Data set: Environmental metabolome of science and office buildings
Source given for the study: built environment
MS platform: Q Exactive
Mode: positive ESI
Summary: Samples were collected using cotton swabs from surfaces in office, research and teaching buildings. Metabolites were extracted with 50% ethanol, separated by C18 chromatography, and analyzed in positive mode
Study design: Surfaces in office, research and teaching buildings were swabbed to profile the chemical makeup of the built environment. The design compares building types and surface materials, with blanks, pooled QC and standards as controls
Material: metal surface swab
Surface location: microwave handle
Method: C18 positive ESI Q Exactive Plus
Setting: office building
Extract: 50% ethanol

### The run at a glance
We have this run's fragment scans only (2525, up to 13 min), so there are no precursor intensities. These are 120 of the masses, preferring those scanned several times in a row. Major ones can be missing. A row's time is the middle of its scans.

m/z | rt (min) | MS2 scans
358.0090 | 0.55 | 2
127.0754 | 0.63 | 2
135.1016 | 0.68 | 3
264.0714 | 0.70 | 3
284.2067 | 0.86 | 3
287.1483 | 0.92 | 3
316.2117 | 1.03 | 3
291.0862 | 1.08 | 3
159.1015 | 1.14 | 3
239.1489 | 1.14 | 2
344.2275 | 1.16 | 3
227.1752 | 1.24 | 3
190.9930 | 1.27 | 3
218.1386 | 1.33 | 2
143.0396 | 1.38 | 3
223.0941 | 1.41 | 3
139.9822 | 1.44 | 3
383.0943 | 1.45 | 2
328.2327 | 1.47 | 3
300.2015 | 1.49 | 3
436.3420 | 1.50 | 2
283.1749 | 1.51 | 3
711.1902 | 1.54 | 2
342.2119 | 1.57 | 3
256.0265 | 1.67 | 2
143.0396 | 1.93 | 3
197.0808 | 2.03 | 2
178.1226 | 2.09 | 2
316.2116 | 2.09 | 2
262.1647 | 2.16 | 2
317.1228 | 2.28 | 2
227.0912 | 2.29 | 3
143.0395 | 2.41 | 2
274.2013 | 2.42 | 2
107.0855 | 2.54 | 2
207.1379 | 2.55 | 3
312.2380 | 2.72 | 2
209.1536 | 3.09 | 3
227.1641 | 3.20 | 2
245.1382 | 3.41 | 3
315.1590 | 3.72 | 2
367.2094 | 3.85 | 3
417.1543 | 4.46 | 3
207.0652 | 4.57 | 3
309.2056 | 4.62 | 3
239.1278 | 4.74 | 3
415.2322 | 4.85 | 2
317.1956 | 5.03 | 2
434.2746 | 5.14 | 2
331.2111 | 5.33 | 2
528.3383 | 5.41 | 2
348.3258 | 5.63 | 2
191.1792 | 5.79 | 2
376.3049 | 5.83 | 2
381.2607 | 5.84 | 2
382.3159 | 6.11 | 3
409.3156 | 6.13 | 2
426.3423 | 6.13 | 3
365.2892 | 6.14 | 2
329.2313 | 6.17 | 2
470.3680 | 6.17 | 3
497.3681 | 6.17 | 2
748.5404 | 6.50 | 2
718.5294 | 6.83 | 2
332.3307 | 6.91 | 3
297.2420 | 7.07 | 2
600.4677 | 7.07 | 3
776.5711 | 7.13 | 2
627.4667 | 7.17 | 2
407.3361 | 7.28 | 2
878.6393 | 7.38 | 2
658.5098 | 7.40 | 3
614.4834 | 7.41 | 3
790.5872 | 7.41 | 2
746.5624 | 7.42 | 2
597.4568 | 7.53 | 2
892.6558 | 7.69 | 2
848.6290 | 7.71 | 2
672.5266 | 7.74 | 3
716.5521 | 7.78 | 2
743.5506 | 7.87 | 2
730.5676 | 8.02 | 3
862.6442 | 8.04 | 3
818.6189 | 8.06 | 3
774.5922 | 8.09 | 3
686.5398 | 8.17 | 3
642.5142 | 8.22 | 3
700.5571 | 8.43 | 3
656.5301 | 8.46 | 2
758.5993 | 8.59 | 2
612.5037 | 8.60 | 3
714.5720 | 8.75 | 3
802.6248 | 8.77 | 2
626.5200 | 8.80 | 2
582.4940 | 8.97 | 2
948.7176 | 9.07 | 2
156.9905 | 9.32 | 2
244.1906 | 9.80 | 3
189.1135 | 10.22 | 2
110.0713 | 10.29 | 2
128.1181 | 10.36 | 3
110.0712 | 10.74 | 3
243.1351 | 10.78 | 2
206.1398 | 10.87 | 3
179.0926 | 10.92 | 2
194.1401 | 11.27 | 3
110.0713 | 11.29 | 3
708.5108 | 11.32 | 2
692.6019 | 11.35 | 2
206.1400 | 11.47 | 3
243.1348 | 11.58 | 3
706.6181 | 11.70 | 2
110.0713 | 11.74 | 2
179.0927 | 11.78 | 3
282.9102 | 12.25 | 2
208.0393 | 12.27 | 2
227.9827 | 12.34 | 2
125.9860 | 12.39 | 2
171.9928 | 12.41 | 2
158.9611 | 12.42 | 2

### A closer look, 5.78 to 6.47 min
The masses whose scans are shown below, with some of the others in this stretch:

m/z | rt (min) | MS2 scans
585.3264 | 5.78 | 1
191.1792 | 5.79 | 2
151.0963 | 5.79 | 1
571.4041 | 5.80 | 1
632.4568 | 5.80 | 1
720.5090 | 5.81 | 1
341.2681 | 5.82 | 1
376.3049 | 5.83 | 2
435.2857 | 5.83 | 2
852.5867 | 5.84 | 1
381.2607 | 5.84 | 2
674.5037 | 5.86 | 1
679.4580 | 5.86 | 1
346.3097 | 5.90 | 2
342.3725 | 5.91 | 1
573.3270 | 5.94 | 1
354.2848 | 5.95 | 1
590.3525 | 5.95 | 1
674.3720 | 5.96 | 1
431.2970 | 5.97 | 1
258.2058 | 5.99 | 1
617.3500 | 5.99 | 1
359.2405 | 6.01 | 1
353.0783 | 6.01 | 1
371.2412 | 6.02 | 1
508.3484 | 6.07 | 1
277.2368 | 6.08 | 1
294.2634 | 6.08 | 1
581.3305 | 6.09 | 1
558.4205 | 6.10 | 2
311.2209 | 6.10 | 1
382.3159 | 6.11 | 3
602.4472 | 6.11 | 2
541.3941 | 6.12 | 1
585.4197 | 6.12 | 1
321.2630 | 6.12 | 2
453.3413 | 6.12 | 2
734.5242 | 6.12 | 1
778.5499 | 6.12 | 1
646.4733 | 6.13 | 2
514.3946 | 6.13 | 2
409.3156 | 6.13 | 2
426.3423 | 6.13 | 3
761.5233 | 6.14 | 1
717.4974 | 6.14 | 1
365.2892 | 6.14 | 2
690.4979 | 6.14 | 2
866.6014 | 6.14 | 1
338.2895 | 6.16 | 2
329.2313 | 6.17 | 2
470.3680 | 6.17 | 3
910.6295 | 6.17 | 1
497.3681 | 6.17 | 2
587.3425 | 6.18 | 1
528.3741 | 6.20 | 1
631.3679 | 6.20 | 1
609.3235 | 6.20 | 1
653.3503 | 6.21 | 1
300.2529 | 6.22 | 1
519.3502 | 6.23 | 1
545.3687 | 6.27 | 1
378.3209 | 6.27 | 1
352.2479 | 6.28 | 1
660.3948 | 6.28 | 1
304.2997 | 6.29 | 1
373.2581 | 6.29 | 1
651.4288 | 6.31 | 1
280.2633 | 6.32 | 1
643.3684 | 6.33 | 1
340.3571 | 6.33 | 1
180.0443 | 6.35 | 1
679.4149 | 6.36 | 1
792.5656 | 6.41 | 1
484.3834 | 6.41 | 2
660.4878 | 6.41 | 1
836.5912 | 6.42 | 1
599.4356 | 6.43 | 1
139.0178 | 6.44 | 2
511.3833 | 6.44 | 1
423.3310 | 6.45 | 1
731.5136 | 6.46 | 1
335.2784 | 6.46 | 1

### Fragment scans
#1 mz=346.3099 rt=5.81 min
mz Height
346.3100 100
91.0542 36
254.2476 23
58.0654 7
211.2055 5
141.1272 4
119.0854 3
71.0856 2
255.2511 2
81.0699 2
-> Tentatively CC(=O)CCCCCCCCCCCC[N+](C)(C)Cc1ccccc1 or a related isomer (C23H40NO, [M]+).
Peaks:
58.0654 C3H8N+
71.0856 C5H11+
81.0699 C6H9+
91.0542 C7H7+
119.0854 C9H11+
141.1272 C9H17O+
211.2055 C14H27O+
254.2476 C16H32NO+ (loss of C7H8)
346.3100 C23H40NO+ precursor

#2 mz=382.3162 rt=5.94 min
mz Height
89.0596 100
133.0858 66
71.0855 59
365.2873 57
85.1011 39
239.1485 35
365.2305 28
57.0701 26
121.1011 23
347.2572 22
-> C19H44NO6+; most likely C19H40O6 as [M+NH4]+. No structure assigned.
Peaks:
57.0701 C4H9+
71.0855 C5H11+
85.1011 C6H13+
89.0596 C4H9O2+
121.1011 C9H13+
133.0858 C6H13O3+
239.1485 C10H23O6+
Possible structures for C19H40O6 [M+NH4]+ (probability):
3,6,9,12,15-Pentaoxatetracosan-1-ol, CCCCCCCCCOCCOCCOCCOCCOCCO (0.31)
CC(C)CCCCCCOCCOCCOCCOCCOCCO (0.06)
CCC(C)CCCCCOCCOCCOCCOCCOCCO (0.05)
not listed (0.58)

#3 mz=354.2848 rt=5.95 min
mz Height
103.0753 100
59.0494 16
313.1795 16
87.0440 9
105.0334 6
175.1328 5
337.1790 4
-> C17H40NO6+; most likely C17H36O6 as [M+NH4]+. No structure assigned. Likely class: Organooxygen compounds.
Peaks:
59.0494 C3H7O+
87.0440 C4H7O2+
103.0753 C5H11O2+
105.0334 C7H5O+
175.1328 C9H19O3+
Possible structures for C17H36O6 [M+NH4]+ (probability):
CCCCOCCOCCOCOCCOCCOCCCC (0.42)
not listed (0.58)

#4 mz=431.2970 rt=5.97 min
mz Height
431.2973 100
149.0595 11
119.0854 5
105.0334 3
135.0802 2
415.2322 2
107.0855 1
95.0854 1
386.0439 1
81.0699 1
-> C21H44NaO7+; most likely C21H44O7 as [M+Na]+. No structure assigned. This ion alone may not settle the call.
Peaks:
81.0699 C6H9+
95.0854 C7H11+
105.0334 C7H5O+
107.0855 C8H11+
119.0854 C9H11+
135.0802 C9H11O+
149.0595 C9H9O2+
431.2973 C21H44NaO7+ precursor

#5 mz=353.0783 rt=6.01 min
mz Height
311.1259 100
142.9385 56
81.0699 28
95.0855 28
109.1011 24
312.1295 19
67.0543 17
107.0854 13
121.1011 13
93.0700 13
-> C18H18KO5+; most likely C18H18O5 as [M+K]+. No structure assigned. A better scan would help confirm this.
Peaks:
67.0543 C5H7+
81.0699 C6H9+
93.0700 C7H9+
95.0855 C7H11+
107.0854 C8H11+
109.1011 C8H13+
121.1011 C9H13+
142.9385 C2KO5+

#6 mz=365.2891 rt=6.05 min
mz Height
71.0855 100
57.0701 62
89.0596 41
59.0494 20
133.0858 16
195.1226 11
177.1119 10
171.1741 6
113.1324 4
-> Elutes with scan 2, and together they fit one molecule, C19H40O6, as [M+NH4]+ there and [M+H]+ here. That would make the ion C19H41O6+.
Peaks:
57.0701 C4H9+
59.0494 C3H7O+
71.0855 C5H11+
89.0596 C4H9O2+
113.1324 C8H17+
133.0858 C6H13O3+
171.1741 C11H23O+
177.1119 C8H17O4+
195.1226 C8H19O5+

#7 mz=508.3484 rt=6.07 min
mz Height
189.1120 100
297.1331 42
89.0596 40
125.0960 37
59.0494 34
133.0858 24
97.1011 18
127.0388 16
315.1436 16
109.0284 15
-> Candidate ion formulas, none certain: C25H50NO9+, score 0.52. Top candidate: [M+NH4]+ of C25H46O9. Under C25H50NO9+: fragment formulas: 189.1120 C9H17O4+, 133.0858 C6H13O3+, 127.0388 C6H7O3+, 125.0960 C8H13O+, 109.0284 C6H5O2+, 97.1011 C7H13+, 89.0596 C4H9O2+, 59.0494 C3H7O+.

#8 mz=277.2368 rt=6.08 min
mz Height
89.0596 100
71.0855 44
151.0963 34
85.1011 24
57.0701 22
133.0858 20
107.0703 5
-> The ion is C15H33O4+. Likely class: Organooxygen compounds.
Peaks:
57.0701 C4H9+
71.0855 C5H11+
85.1011 C6H13+
107.0703 C4H11O3+
151.0963 C6H15O4+

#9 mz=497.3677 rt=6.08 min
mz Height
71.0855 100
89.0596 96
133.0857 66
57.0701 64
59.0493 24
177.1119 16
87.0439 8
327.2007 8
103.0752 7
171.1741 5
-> C25H53O9+; most likely C25H52O9 as [M+H]+. No structure assigned.
Peaks:
57.0701 C4H9+
59.0493 C3H7O+
71.0855 C5H11+
87.0439 C4H7O2+
89.0596 C4H9O2+
103.0752 C5H11O2+
133.0857 C6H13O3+
171.1741 C11H23O+
177.1119 C8H17O4+
327.2007 C14H31O8+
Possible structures for C25H52O9 [M+H]+ (probability):
CCCCCCCCCOCCOCCOCCOCCOCCOCCOCCOCCO (0.43)
CC(C)CCCCCCOCCOCCOCCOCCOCCOCCOCCOCCO (in silico) (0.03)
not listed (0.54)

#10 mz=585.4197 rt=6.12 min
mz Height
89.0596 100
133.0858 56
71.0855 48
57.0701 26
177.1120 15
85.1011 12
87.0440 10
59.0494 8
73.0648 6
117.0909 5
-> The ion is C29H61O11+. Likely class: Organooxygen compounds.
Peaks:
57.0701 C4H9+
59.0494 C3H7O+
71.0855 C5H11+
73.0648 C4H9O+
85.1011 C6H13+
87.0440 C4H7O2+
89.0596 C4H9O2+
117.0909 C6H13O2+
133.0858 C6H13O3+
177.1120 C8H17O4+

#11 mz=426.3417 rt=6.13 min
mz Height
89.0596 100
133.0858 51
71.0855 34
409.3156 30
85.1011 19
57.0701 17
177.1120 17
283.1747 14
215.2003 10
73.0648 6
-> Tentatively CCCCCCCCCOCCOCCOCCOCCOCCOCCO or a related isomer (C21H44O7, [M+NH4]+).
Peaks:
57.0701 C4H9+
71.0855 C5H11+
73.0648 C4H9O+
85.1011 C6H13+
89.0596 C4H9O2+
133.0858 C6H13O3+
177.1120 C8H17O4+
215.2003 C13H27O2+
283.1747 C12H27O7+
409.3156 C21H45O7+ (loss of NH3)
Possible structures for C21H44O7 [M+NH4]+ (probability):
CCCCCCCCCOCCOCCOCCOCCOCCOCCO (0.37)
CC(C)CCCCCCOCCOCCOCCOCCOCCOCCO (in silico) (0.04)
not listed (0.59)

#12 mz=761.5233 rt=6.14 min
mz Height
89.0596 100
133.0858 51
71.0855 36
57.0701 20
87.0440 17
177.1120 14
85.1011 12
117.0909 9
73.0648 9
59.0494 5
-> Ion formula probably C37H77O15+. This ion alone may not settle the call.
Peaks:
57.0701 C4H9+
59.0494 C3H7O+
71.0855 C5H11+
73.0648 C4H9O+
85.1011 C6H13+
87.0440 C4H7O2+
89.0596 C4H9O2+
117.0909 C6H13O2+
133.0858 C6H13O3+
177.1120 C8H17O4+

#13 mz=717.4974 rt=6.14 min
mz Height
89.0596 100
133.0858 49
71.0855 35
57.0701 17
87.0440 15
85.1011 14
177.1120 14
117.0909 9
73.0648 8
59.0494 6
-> [M+H]+ of C35H72O14; best candidate, uncertain: CCCCCCCCCOCCOCCOCCOCCOCCOCCOCCOCCOCCOCCOCCOCCOCCO.
Peaks:
57.0701 C4H9+
59.0494 C3H7O+
71.0855 C5H11+
73.0648 C4H9O+
85.1011 C6H13+
87.0440 C4H7O2+
89.0596 C4H9O2+
117.0909 C6H13O2+
133.0858 C6H13O3+
177.1120 C8H17O4+
Possible structures for C35H72O14 [M+H]+ (probability):
CCCCCCCCCOCCOCCOCCOCCOCCOCCOCCOCCOCCOCCOCCOCCOCCO (0.51)
not listed (0.49)

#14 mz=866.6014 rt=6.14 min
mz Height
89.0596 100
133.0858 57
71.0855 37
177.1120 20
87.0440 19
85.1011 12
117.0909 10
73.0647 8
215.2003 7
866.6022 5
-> Tentatively CCCCCCCCCOCCOCCOCCOCCOCCOCCOCCOCCOCCOCCOCCOCCOCCOCCOCCOCCO or a related isomer (C41H84O17, [M+NH4]+).
Peaks:
71.0855 C5H11+
73.0647 C4H9O+
85.1011 C6H13+
87.0440 C4H7O2+
89.0596 C4H9O2+
117.0909 C6H13O2+
133.0858 C6H13O3+
177.1120 C8H17O4+
215.2003 C13H27O2+
866.6022 C41H88NO17+ precursor
Possible structures for C41H84O17 [M+NH4]+ (probability):
CCCCCCCCCOCCOCCOCCOCCOCCOCCOCCOCCOCCOCCOCCOCCOCCOCCOCCOCCO (0.41)
not listed (0.59)

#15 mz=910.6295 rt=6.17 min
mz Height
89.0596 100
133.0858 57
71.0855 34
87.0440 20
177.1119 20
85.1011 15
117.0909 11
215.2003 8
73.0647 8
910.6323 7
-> C43H92NO18+; most likely C43H88O18 as [M+NH4]+. No structure assigned.
Peaks:
71.0855 C5H11+
73.0647 C4H9O+
85.1011 C6H13+
87.0440 C4H7O2+
89.0596 C4H9O2+
117.0909 C6H13O2+
133.0858 C6H13O3+
177.1119 C8H17O4+
215.2003 C13H27O2+
910.6323 C43H92NO18+ precursor
Possible structures for C43H88O18 [M+NH4]+ (probability):
CCCCCCCCCOCCOCCOCCOCCOCCOCCOCCOCCOCCOCCOCCOCCOCCOCCOCCOCCOCCO (0.34)
not listed (0.66)

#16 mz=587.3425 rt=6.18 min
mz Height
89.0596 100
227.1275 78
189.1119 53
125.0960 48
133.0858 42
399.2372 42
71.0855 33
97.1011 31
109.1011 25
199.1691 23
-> The ion is C30H51O11+. This ion alone may not settle the call.
Peaks:
71.0855 C5H11+
89.0596 C4H9O2+
97.1011 C7H13+
109.1011 C8H13+
125.0960 C8H13O+
133.0858 C6H13O3+
189.1119 C9H17O4+
199.1691 C12H23O2+
227.1275 C12H19O4+
399.2372 C21H35O7+

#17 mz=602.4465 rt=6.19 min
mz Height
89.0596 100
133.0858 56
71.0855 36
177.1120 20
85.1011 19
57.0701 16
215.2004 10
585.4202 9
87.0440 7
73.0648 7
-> [M+NH4]+ of C29H60O11; best candidate, uncertain: CCCCCCCCCOCCOCCOCCOCCOCCOCCOCCOCCOCCOCCO.
Peaks:
57.0701 C4H9+
71.0855 C5H11+
73.0648 C4H9O+
85.1011 C6H13+
87.0440 C4H7O2+
89.0596 C4H9O2+
133.0858 C6H13O3+
177.1120 C8H17O4+
215.2004 C13H27O2+
585.4202 C29H61O11+ (loss of NH3)
Possible structures for C29H60O11 [M+NH4]+ (probability):
CCCCCCCCCOCCOCCOCCOCCOCCOCCOCCOCCOCCOCCO (0.60)
not listed (0.40)

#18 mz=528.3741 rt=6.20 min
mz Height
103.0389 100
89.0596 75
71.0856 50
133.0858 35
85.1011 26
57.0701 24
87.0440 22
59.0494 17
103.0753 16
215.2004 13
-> [M+NH4]+ of C25H50O10; best candidate, uncertain: CCCCCCCCCOCCOCCOCCOCCOCCOCCOCCOCC(=O)O.
Peaks:
57.0701 C4H9+
59.0494 C3H7O+
71.0856 C5H11+
85.1011 C6H13+
87.0440 C4H7O2+
89.0596 C4H9O2+
103.0389 C4H7O3+
103.0753 C5H11O2+
133.0858 C6H13O3+
215.2004 C13H27O2+
Possible structures for C25H50O10 [M+NH4]+ (probability):
CCCCCCCCCOCCOCCOCCOCCOCCOCCOCCOCC(=O)O (0.69)
not listed (0.31)

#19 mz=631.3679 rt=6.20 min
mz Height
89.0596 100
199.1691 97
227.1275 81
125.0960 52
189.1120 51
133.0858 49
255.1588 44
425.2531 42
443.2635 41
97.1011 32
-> Ion formula probably C32H55O12+.
Peaks:
89.0596 C4H9O2+
97.1011 C7H13+
125.0960 C8H13O+
133.0858 C6H13O3+
189.1120 C9H17O4+
199.1691 C12H23O2+
227.1275 C12H19O4+
255.1588 C14H23O4+
425.2531 C23H37O7+
443.2635 C23H39O8+

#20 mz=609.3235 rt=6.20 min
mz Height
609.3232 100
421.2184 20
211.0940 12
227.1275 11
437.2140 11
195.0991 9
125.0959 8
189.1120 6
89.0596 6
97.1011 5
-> Ion formula probably C30H50NaO11+.
Peaks:
89.0596 C4H9O2+
97.1011 C7H13+
125.0959 C8H13O+
189.1120 C9H17O4+
195.0991 C9H16NaO3+
211.0940 C9H16NaO4+
227.1275 C12H19O4+
421.2184 C21H34NaO7+
437.2140 C21H34NaO8+
609.3232 C30H50NaO11+ precursor

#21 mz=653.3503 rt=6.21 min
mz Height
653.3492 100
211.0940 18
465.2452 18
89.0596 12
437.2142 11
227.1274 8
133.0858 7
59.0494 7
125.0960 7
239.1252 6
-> C32H54NaO12+; most likely C32H54O12 as [M+Na]+. No structure assigned.
Peaks:
59.0494 C3H7O+
89.0596 C4H9O2+
125.0960 C8H13O+
133.0858 C6H13O3+
211.0940 C9H16NaO4+
227.1274 C12H19O4+
239.1252 C11H20NaO4+
437.2142 C21H34NaO8+
465.2452 C23H38NaO8+
653.3492 C32H54NaO12+ precursor

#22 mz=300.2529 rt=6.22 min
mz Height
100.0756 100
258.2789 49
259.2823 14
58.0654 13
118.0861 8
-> Tentatively Val-C12:0, CCCCCCCCCCCC(=O)NC(C(=O)O)C(C)C or a related isomer (C17H33NO3, [M+H]+).
Peaks:
58.0654 C3H8N+
100.0756 C5H10NO+
118.0861 C5H12NO2+

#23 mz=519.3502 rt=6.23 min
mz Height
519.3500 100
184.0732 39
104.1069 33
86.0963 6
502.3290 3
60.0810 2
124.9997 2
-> Comes out with scan 9, and together they fit one molecule, C25H52O9, as [M+H]+ there and [M+Na]+ here. Going by this scan only: By mass alone: 104.1069 C5H14NO+, 86.0963 C5H12N+, 60.0810 C3H10N+. Commonly read as 104.1069 (choline), though other structures fit.

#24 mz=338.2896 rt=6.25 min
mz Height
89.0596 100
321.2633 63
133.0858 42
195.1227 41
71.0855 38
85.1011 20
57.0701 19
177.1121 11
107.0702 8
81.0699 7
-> C17H40NO5+; most likely C17H36O5 as [M+NH4]+. No structure assigned. Likely class: Organooxygen compounds.
Peaks:
57.0701 C4H9+
71.0855 C5H11+
81.0699 C6H9+
85.1011 C6H13+
107.0702 C4H11O3+
195.1227 C8H19O5+
321.2633 C17H37O5+ (loss of NH3)
Possible structures for C17H36O5 [M+NH4]+ (probability):
2-[2-[2-(2-nonoxyethoxy)ethoxy]ethoxy]ethanol, CCCCCCCCCOCCOCCOCCOCCO (0.29)
2-[2-[2-[2-(7-methyloctoxy)ethoxy]ethoxy]ethoxy]ethanol, CC(C)CCCCCCOCCOCCOCCOCCO (0.18)
2-[2-[2-[2-(6-methyloctoxy)ethoxy]ethoxy]ethoxy]ethanol, CCC(C)CCCCCOCCOCCOCCOCCO (0.09)
not listed (0.44)

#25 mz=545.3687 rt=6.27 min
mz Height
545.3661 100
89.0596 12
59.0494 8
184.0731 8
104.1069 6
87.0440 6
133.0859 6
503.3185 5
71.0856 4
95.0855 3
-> By mass alone: 133.0859 C6H13O3+, 104.1069 C5H14NO+, 95.0855 C7H11+, 89.0596 C4H9O2+, 87.0440 C4H7O2+, 71.0856 C5H11+, 59.0494 C3H7O+. Commonly read as 133.0859 (polyethylene glycol unit), 104.1069 (choline), 89.0596 (polyethylene glycol unit), though other structures fit.

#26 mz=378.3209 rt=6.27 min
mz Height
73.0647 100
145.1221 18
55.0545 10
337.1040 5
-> Ion formula probably C20H44NO5+.
Peaks:
55.0545 C4H7+
73.0647 C4H9O+
145.1221 C8H17O2+

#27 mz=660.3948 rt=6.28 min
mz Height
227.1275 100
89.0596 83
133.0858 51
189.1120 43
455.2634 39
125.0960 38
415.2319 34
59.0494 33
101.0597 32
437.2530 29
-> Ion formula probably C33H58NO12+. This ion alone may not settle the call.
Peaks:
59.0494 C3H7O+
89.0596 C4H9O2+
101.0597 C5H9O2+
125.0960 C8H13O+
133.0858 C6H13O3+
189.1120 C9H17O4+
227.1275 C12H19O4+
415.2319 C21H35O8+
437.2530 C24H37O7+
455.2634 C24H39O8+

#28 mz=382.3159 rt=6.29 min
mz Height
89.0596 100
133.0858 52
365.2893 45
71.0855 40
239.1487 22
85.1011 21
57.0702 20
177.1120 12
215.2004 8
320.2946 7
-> Tentatively 3,6,9,12,15-Pentaoxatetracosan-1-ol, CCCCCCCCCOCCOCCOCCOCCOCCO or a related isomer (C19H40O6, [M+NH4]+). Likely class: Organooxygen compounds.
Peaks:
57.0702 C4H9+
71.0855 C5H11+
85.1011 C6H13+
89.0596 C4H9O2+
133.0858 C6H13O3+
177.1120 C8H17O4+
239.1487 C10H23O6+
365.2893 C19H41O6+ (loss of NH3)
Possible structures for C19H40O6 [M+NH4]+ (probability):
3,6,9,12,15-Pentaoxatetracosan-1-ol, CCCCCCCCCOCCOCCOCCOCCOCCO (0.31)
CC(C)CCCCCCOCCOCCOCCOCCOCCO (0.06)
CCC(C)CCCCCOCCOCCOCCOCCOCCO (0.05)
not listed (0.58)

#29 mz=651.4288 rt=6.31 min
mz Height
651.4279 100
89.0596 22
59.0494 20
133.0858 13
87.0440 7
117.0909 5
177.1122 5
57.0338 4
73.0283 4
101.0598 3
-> Ion formula probably C31H64NaO12+. This ion alone may not settle the call.
Peaks:
57.0338 C3H5O+
59.0494 C3H7O+
73.0283 C3H5O2+
87.0440 C4H7O2+
89.0596 C4H9O2+
101.0598 C5H9O2+
117.0909 C6H13O2+
133.0858 C6H13O3+
177.1122 C8H17O4+
651.4279 C31H64NaO12+ precursor

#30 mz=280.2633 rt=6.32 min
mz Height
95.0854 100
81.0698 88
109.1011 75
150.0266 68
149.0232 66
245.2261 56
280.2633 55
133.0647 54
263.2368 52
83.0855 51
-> The ion is C18H34NO+.
Peaks:
81.0698 C6H9+
83.0855 C6H11+
95.0854 C7H11+
109.1011 C8H13+
245.2261 C18H29+ (loss of H2O + NH3)
263.2368 C18H31O+ (loss of NH3)
280.2633 C18H34NO+ precursor

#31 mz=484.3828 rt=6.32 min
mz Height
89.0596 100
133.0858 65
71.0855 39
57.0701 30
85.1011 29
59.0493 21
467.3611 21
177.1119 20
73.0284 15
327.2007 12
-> Tentatively CCCCCCCCCCOCCOCCOCCOCCOCCOCCOCCO or a related isomer (C24H50O8, [M+NH4]+). Likely class: Organooxygen compounds.
Peaks:
57.0701 C4H9+
59.0493 C3H7O+
71.0855 C5H11+
73.0284 C3H5O2+
85.1011 C6H13+
89.0596 C4H9O2+
133.0858 C6H13O3+
177.1119 C8H17O4+
327.2007 C14H31O8+

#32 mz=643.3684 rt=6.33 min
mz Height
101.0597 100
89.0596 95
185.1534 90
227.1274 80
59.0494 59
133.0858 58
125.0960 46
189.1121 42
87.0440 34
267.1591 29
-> C33H55O12+; most likely C33H54O12 as [M+H]+. No structure assigned.
Peaks:
59.0494 C3H7O+
87.0440 C4H7O2+
89.0596 C4H9O2+
101.0597 C5H9O2+
125.0960 C8H13O+
133.0858 C6H13O3+
185.1534 C11H21O2+
189.1121 C9H17O4+
227.1274 C12H19O4+
267.1591 C15H23O4+

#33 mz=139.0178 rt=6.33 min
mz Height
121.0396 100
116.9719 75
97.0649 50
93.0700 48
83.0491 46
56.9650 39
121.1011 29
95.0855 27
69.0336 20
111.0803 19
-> Unknown.

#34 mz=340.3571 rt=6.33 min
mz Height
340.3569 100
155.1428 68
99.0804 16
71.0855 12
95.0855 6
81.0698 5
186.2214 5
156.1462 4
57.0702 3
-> Ion formula probably C22H46NO+.
Peaks:
57.0702 C4H9+
71.0855 C5H11+
81.0698 C6H9+
95.0855 C7H11+
99.0804 C6H11O+
155.1428 C10H19O+
186.2214 C12H28N+
340.3569 C22H46NO+ precursor
Possible structures for C22H46NO [M]+ (probability):
CCCCCCCCCC[N+](C)(C)CCCCC(=O)CCCCC (in silico) (0.15)
not listed (0.85)

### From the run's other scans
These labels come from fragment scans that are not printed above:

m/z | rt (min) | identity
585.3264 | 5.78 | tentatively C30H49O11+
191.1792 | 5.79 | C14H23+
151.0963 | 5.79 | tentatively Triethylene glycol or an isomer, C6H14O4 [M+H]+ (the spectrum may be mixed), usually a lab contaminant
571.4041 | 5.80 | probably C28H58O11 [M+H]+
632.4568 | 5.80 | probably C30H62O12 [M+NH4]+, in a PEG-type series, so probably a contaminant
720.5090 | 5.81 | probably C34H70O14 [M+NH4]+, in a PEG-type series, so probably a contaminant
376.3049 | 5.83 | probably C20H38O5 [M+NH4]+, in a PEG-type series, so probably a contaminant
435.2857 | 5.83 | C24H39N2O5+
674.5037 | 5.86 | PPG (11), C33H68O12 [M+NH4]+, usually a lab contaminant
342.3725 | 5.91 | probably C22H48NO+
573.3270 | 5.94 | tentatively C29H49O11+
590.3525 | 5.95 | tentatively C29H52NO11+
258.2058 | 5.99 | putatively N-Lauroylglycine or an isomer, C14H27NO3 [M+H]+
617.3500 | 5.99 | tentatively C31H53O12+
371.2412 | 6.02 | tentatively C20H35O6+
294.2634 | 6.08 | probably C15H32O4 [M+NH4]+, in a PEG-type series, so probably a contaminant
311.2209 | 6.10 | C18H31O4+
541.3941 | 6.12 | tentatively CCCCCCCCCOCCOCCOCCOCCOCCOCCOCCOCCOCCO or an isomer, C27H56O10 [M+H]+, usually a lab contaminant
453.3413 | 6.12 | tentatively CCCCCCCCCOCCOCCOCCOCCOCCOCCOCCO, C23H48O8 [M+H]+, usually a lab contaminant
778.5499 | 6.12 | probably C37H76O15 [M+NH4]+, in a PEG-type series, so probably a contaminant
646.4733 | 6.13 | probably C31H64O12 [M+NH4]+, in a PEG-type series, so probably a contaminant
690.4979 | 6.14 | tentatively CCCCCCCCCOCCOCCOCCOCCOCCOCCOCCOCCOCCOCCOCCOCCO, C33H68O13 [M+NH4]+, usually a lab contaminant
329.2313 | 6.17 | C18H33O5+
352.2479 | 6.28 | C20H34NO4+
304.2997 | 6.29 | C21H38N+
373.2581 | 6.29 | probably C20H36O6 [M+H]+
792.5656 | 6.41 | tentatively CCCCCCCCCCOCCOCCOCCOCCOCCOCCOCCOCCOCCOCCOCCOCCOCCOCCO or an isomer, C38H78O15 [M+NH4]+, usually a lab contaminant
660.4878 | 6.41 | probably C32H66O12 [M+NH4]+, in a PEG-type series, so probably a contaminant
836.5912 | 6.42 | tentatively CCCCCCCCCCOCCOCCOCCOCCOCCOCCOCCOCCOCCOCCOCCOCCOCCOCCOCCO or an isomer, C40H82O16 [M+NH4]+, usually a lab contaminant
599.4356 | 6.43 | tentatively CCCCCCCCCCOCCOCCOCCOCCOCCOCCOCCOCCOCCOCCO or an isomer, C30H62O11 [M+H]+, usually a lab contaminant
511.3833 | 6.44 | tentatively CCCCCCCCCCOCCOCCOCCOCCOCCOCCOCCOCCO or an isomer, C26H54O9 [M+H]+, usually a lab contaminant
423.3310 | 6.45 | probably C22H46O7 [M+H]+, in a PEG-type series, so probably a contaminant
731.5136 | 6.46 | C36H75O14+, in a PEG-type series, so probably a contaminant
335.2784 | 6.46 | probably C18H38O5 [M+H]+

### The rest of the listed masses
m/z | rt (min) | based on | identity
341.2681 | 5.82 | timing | probably [M+H-H2O]+ of the molecule that gives 376.3049 (C20H38O5), in a PEG-type series, so probably a contaminant
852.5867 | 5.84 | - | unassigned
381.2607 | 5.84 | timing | probably [M+Na]+ of the molecule that gives 376.3049 (C20H38O5), in a PEG-type series, so probably a contaminant
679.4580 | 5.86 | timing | probably [M+Na]+ of the molecule that gives 674.5037 (PPG (11)), usually a lab contaminant
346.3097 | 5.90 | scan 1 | tentatively CC(=O)CCCCCCCCCCCC[N+](C)(C)Cc1ccccc1 or an isomer, C23H40NO [M]+, usually a lab contaminant
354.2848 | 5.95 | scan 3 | probably C17H36O6 [M+NH4]+
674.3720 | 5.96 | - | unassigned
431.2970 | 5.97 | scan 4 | probably C21H44O7 [M+Na]+
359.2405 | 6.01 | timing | probably [M+Na]+ of the molecule that gives 354.2848 (C17H36O6)
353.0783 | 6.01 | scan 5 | probably C18H18O5 [M+K]+
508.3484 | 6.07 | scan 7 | unassigned
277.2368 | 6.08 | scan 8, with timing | probably [M+H]+ of the molecule that gives 294.2634 (C15H32O4), in a PEG-type series, so probably a contaminant
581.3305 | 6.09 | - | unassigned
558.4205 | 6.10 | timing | probably [M+NH4]+ of the molecule that gives 541.3941 (tentatively CCCCCCCCCOCCOCCOCCOCCOCCOCCOCCOCCOCCO or an isomer), usually a lab contaminant
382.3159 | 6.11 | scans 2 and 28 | tentatively 3,6,9,12,15-Pentaoxatetracosan-1-ol or an isomer, C19H40O6 [M+NH4]+, usually a lab contaminant
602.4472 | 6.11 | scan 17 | tentatively CCCCCCCCCOCCOCCOCCOCCOCCOCCOCCOCCOCCOCCO, C29H60O11 [M+NH4]+, usually a lab contaminant
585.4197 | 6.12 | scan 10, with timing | probably [M+H]+ of the molecule that gives 602.4472 (tentatively CCCCCCCCCOCCOCCOCCOCCOCCOCCOCCOCCOCCOCCO), usually a lab contaminant
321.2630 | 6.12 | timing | probably [M+H]+ of the molecule that gives 338.2895 (C17H36O5), in a PEG-type series, so probably a contaminant
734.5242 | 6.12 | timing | probably [M+NH4]+ of the molecule that gives 717.4974 (C35H72O14), usually a lab contaminant
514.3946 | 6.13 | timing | probably [M+NH4]+ of the molecule that gives 497.3681 (C25H52O9), in a PEG-type series, so probably a contaminant
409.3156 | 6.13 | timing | probably [M+H]+ of the molecule that gives 426.3423 (tentatively CCCCCCCCCOCCOCCOCCOCCOCCOCCO or an isomer), usually a lab contaminant
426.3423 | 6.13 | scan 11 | tentatively CCCCCCCCCOCCOCCOCCOCCOCCOCCO or an isomer, C21H44O7 [M+NH4]+, usually a lab contaminant
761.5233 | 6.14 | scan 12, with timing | probably [M+H]+ of the molecule that gives 778.5499 (C37H76O15), in a PEG-type series, so probably a contaminant
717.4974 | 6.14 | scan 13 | tentatively CCCCCCCCCOCCOCCOCCOCCOCCOCCOCCOCCOCCOCCOCCOCCOCCO, C35H72O14 [M+H]+, usually a lab contaminant
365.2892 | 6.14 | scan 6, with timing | probably [M+H]+ of the molecule that gives 382.3159 (tentatively 3,6,9,12,15-Pentaoxatetracosan-1-ol or an isomer), usually a lab contaminant
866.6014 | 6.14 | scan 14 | tentatively CCCCCCCCCOCCOCCOCCOCCOCCOCCOCCOCCOCCOCCOCCOCCOCCOCCOCCOCCO or an isomer, C41H84O17 [M+NH4]+, usually a lab contaminant
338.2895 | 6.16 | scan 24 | probably C17H36O5 [M+NH4]+, in a PEG-type series, so probably a contaminant
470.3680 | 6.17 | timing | probably [M+NH4]+ of the molecule that gives 453.3413 (tentatively CCCCCCCCCOCCOCCOCCOCCOCCOCCOCCO), usually a lab contaminant
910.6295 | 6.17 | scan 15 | probably C43H88O18 [M+NH4]+
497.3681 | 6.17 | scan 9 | probably C25H52O9 [M+H]+, in a PEG-type series, so probably a contaminant
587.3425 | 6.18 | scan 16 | probably C30H51O11+
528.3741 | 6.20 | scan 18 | tentatively CCCCCCCCCOCCOCCOCCOCCOCCOCCOCCOCC(=O)O, C25H50O10 [M+NH4]+, usually a lab contaminant
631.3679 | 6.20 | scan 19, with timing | probably [M+H]+ of the molecule that gives 653.3503 (C32H54O12)
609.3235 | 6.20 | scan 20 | tentatively C30H50NaO11+
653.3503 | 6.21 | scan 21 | probably C32H54O12 [M+Na]+
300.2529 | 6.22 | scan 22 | tentatively Val-C12:0 or an isomer, C17H33NO3 [M+H]+
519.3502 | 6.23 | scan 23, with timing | probably [M+Na]+ of the molecule that gives 497.3681 (C25H52O9), in a PEG-type series, so probably a contaminant
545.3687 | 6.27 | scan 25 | unassigned
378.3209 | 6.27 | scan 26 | tentatively C20H44NO5+
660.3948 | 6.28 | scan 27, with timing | probably [M+NH4]+ of the molecule that gives 643.3684 (C33H54O12)
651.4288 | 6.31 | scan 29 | tentatively C31H64NaO12+
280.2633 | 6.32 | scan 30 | C18H34NO+
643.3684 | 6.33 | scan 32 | probably C33H54O12 [M+H]+
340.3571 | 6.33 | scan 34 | tentatively C22H46NO+
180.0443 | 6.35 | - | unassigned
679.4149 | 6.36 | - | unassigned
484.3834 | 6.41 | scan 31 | tentatively CCCCCCCCCCOCCOCCOCCOCCOCCOCCOCCO or an isomer, C24H50O8 [M+NH4]+, usually a lab contaminant
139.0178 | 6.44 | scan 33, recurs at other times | unassigned (perhaps background, or a peak's tail)

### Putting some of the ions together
- At 5.83 min, 3 masses probably come from one molecule, C20H38O5, in a PEG-type series, so probably a contaminant: 376.3049 [M+NH4]+, 381.2607 [M+Na]+ and 341.2681 [M+H-H2O]+.
- At 5.86 min, 2 masses probably come from one molecule, PPG (11) (C33H68O12), usually a lab contaminant: 674.5037 [M+NH4]+ and 679.4580 [M+Na]+.
- At 5.95 min, 2 masses probably come from one molecule, C17H36O6: 354.2848 [M+NH4]+ and 359.2405 [M+Na]+.
- At 6.08 min, 2 masses probably come from one molecule, C15H32O4, in a PEG-type series, so probably a contaminant: 294.2634 [M+NH4]+ and 277.2368 [M+H]+.
- At 6.11 min, 2 masses probably come from one molecule, tentatively 3,6,9,12,15-Pentaoxatetracosan-1-ol or an isomer (C19H40O6), usually a lab contaminant: 382.3159 [M+NH4]+ and 365.2892 [M+H]+.
- At 6.11 min, 2 masses probably come from one molecule, tentatively CCCCCCCCCOCCOCCOCCOCCOCCOCCOCCOCCOCCOCCO (C29H60O11), usually a lab contaminant: 602.4472 [M+NH4]+ and 585.4197 [M+H]+.
- At 6.12 min, 2 masses probably come from one molecule, tentatively CCCCCCCCCOCCOCCOCCOCCOCCOCCOCCOCCOCCO or an isomer (C27H56O10), usually a lab contaminant: 541.3941 [M+H]+ and 558.4205 [M+NH4]+.
- At 6.12 min, 2 masses probably come from one molecule, tentatively CCCCCCCCCOCCOCCOCCOCCOCCOCCOCCO (C23H48O8), usually a lab contaminant: 453.3413 [M+H]+ and 470.3680 [M+NH4]+.
- At 6.12 min, 2 masses probably come from one molecule, C37H76O15, in a PEG-type series, so probably a contaminant: 778.5499 [M+NH4]+ and 761.5233 [M+H]+.
- At 6.13 min, 2 masses probably come from one molecule, tentatively CCCCCCCCCOCCOCCOCCOCCOCCOCCO or an isomer (C21H44O7), usually a lab contaminant: 426.3423 [M+NH4]+ and 409.3156 [M+H]+.
- At 6.14 min, 2 masses probably come from one molecule, tentatively CCCCCCCCCOCCOCCOCCOCCOCCOCCOCCOCCOCCOCCOCCOCCOCCO (C35H72O14), usually a lab contaminant: 717.4974 [M+H]+ and 734.5242 [M+NH4]+.
- At 6.16 min, 2 masses probably come from one molecule, C17H36O5, in a PEG-type series, so probably a contaminant: 338.2895 [M+NH4]+ and 321.2630 [M+H]+.
- At 6.17 min, 3 masses probably come from one molecule, C25H52O9, in a PEG-type series, so probably a contaminant: 497.3681 [M+H]+, 519.3502 [M+Na]+ and 514.3946 [M+NH4]+.
- At 6.21 min, 2 masses probably come from one molecule, C32H54O12: 653.3503 [M+Na]+ and 631.3679 [M+H]+.
- At 6.33 min, 2 masses probably come from one molecule, C33H54O12: 643.3684 [M+H]+ and 660.3948 [M+NH4]+.